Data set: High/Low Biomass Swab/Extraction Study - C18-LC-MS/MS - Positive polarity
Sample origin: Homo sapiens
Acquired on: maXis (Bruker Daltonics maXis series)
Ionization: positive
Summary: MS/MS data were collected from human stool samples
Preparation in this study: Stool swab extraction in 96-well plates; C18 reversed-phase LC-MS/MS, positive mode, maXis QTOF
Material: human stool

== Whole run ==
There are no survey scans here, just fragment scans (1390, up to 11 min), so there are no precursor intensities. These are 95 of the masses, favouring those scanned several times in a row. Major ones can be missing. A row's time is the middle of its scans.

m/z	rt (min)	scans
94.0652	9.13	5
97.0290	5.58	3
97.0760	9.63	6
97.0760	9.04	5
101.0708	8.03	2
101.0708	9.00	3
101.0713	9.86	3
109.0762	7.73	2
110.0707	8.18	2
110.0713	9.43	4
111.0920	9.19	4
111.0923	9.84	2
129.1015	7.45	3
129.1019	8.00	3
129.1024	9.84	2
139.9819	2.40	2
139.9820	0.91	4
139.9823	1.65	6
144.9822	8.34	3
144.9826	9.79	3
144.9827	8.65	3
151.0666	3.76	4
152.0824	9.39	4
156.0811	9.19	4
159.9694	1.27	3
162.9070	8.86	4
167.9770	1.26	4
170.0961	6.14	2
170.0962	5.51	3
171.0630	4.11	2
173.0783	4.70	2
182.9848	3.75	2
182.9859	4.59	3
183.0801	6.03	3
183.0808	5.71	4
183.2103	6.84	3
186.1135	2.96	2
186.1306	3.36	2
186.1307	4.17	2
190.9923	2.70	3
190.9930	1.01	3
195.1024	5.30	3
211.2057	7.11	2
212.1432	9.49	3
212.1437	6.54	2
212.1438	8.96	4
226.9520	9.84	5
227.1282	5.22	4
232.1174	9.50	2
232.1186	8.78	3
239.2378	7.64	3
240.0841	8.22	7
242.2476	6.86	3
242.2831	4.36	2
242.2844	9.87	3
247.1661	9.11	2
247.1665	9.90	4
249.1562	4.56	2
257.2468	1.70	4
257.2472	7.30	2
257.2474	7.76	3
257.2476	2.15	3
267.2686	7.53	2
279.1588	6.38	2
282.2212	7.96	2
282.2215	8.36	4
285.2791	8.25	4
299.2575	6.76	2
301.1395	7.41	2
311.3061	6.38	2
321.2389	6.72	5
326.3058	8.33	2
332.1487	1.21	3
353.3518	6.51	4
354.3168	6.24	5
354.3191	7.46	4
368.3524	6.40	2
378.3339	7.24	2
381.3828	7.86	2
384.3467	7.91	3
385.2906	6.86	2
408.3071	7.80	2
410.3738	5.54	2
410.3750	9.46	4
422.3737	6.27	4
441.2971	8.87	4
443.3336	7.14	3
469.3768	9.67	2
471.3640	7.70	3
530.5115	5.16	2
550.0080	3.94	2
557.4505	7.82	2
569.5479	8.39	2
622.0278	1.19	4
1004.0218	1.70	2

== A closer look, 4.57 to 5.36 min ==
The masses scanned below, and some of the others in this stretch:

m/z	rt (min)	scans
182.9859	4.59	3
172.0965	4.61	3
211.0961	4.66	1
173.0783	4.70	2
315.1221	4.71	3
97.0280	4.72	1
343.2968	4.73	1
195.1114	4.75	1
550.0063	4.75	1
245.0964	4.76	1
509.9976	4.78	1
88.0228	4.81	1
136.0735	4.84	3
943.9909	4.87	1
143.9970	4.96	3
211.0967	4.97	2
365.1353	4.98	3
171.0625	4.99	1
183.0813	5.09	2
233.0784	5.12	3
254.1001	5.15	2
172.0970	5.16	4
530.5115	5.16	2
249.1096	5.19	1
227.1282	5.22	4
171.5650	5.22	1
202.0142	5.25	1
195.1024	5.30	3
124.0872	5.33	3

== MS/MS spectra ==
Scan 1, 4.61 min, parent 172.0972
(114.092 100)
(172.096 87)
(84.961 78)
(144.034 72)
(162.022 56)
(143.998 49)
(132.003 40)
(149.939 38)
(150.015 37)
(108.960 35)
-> Tentative composition C8H14NO3+. Much of the strong signal is not assigned to this ion.

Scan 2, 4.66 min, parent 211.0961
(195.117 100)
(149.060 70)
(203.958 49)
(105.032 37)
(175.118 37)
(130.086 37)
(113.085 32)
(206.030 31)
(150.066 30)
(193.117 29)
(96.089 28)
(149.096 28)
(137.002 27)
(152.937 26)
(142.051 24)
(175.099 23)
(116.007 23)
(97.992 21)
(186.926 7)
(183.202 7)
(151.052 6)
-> Tentative composition C11H15O4+. A better scan would help confirm this. Much of the strong signal is not assigned to this ion.

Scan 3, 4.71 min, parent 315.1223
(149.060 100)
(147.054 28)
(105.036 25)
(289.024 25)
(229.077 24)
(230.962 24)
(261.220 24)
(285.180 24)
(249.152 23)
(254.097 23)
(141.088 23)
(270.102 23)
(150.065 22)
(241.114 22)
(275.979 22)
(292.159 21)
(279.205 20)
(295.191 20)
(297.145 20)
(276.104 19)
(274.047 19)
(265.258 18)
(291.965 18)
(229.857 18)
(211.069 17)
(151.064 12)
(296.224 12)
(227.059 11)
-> Tentative composition C18H19O5+. A better scan would help confirm this. Much of the strong signal is not assigned to this ion.

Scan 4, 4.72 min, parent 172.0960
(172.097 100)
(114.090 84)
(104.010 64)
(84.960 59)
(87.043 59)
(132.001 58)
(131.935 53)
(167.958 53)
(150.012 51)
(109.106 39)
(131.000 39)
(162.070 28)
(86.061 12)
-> Tentative composition C8H14NO3+. A better scan would help confirm this. Much of the strong signal is not assigned to this ion.

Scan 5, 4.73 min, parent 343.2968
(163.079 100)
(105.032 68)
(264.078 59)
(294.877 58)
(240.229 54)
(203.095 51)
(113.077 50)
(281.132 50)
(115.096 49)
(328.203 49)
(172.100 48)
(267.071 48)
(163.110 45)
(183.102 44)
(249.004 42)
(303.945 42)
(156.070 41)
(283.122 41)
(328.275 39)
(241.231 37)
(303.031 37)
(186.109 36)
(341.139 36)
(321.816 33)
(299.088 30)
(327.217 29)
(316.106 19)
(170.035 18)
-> Tentative composition C19H39N2O3+. Much of the strong signal is not assigned to this ion.

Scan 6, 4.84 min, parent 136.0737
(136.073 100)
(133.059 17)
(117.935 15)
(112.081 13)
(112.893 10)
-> Tentative composition C6H11NNaO+. A better scan would help confirm this.

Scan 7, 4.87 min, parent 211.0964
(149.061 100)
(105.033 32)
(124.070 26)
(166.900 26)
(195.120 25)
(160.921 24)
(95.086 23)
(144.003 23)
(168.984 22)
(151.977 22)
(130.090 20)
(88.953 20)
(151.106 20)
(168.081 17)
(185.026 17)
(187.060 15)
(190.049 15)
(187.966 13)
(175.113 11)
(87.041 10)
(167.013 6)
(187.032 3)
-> Tentative composition C11H15O4+. Much of the strong signal is not assigned to this ion.

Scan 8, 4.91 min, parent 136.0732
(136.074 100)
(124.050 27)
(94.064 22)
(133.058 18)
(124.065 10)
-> Tentative composition C6H11NNaO+. A better scan would help confirm this.

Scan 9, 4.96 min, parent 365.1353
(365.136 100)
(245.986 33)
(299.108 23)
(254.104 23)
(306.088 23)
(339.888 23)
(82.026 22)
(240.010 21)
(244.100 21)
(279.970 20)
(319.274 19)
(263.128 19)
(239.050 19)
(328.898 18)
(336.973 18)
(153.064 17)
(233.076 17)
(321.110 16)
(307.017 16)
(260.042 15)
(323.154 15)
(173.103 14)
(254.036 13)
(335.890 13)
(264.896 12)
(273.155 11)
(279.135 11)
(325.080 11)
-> Tentative composition C20H22NaO5+. Another ion of the same compound would help confirm this. Much of the strong signal is not assigned to this ion.

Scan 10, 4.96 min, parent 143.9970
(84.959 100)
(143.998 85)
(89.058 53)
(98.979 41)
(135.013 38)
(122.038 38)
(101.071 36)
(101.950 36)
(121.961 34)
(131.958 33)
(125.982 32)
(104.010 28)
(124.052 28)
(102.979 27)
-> Reads as inorganic or metal-containing ion. A better scan would help confirm this.

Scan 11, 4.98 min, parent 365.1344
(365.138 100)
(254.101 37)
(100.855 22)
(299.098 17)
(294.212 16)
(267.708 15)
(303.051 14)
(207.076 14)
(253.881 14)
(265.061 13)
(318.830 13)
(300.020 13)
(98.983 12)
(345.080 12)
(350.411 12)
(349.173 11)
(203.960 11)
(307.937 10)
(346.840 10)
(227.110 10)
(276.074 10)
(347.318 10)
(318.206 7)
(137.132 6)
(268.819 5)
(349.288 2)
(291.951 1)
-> Tentative composition C20H22NaO5+. Another ion of the same compound would help confirm this. Much of the strong signal is not assigned to this ion.

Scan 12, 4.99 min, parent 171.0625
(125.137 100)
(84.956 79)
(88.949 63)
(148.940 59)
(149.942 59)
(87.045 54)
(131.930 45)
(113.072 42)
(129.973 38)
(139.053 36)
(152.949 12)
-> Small ions: 87.045 C4H7O2+.

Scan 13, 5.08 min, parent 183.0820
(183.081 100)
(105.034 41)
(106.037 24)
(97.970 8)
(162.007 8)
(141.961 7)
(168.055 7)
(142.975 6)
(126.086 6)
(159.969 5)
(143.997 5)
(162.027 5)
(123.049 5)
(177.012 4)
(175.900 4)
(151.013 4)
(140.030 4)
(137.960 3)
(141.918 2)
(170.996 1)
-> Ion formula C13H11O+; adduct and structure open. A better scan would help confirm this.

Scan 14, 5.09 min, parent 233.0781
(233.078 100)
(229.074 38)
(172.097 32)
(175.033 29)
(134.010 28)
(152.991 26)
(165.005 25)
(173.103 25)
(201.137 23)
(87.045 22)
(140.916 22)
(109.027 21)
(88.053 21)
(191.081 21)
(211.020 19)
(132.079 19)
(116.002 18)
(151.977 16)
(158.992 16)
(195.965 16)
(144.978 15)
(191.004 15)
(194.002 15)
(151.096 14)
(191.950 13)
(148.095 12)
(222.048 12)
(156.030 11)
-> Tentative composition C11H14NaO4+. Another ion of the same compound would help confirm this. Much of the strong signal is not assigned to this ion.

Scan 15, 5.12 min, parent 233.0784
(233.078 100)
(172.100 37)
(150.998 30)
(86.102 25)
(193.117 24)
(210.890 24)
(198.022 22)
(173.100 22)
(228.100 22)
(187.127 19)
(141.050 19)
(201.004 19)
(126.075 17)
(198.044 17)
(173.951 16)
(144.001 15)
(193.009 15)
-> Ion formula C11H14NaO4+; adduct and structure open. Another ion of the same compound would help confirm this. Much of the strong signal is not assigned to this ion.

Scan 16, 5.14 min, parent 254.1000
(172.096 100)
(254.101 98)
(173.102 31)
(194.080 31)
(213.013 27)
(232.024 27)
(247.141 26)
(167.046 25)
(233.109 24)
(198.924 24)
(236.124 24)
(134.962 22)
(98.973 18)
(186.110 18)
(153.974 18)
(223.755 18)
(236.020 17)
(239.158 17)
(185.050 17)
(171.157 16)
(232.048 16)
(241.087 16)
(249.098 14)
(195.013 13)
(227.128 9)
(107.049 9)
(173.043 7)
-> Tentative composition C10H17NNaO5+. A better scan would help confirm this.

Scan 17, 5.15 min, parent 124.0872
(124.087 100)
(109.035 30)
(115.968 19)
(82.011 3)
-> Tentative composition C6H10N3+. A better scan would help confirm this.

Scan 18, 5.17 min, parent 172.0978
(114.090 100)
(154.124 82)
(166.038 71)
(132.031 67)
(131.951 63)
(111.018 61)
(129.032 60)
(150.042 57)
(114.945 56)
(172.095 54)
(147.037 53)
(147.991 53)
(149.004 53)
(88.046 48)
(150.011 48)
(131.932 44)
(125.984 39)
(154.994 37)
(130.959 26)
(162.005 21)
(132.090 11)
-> No annotation.

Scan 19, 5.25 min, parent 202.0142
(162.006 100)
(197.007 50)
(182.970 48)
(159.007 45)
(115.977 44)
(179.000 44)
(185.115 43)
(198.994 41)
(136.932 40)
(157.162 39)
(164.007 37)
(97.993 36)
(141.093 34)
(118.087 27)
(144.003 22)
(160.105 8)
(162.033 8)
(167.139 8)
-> Neutral losses: HNCO to 159.007.

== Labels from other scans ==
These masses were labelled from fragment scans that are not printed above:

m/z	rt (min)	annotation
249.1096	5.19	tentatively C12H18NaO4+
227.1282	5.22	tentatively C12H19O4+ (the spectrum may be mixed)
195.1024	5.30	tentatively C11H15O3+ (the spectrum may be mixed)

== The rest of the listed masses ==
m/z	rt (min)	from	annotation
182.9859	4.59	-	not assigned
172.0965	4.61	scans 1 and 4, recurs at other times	tentatively C8H14NO3+ (the spectrum may be mixed) (perhaps background, or a peak's tail)
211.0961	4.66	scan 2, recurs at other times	tentatively C11H15O4+ (the spectrum may be mixed) (perhaps background, or a peak's tail)
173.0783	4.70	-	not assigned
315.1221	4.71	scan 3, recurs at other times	tentatively C18H19O5+ (the spectrum may be mixed) (perhaps background, or a peak's tail)
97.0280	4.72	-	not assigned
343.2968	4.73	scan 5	tentatively C19H39N2O3+ (the spectrum may be mixed)
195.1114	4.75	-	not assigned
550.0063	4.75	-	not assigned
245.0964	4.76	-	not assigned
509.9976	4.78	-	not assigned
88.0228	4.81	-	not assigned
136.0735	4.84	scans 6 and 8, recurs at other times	tentatively C6H11NNaO+ (perhaps background, or a peak's tail)
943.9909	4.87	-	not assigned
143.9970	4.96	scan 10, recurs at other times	probably an inorganic or metal-containing ion (perhaps background, or a peak's tail)
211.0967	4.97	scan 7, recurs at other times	tentatively C11H15O4+ (the spectrum may be mixed) (perhaps background, or a peak's tail)
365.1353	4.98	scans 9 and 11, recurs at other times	tentatively C20H22NaO5+ (the spectrum may be mixed) (perhaps background, or a peak's tail)
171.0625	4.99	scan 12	not assigned
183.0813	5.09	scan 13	probably C13H11O+
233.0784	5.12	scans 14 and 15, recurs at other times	tentatively C11H14NaO4+ (the spectrum may be mixed) (perhaps background, or a peak's tail)
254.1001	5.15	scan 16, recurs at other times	tentatively C10H17NNaO5+ (perhaps background, or a peak's tail)
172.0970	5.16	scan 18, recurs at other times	not assigned (perhaps background, or a peak's tail)
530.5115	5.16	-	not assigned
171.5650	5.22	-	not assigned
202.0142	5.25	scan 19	not assigned
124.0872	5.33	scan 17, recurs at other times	tentatively C6H10N3+ (perhaps background, or a peak's tail)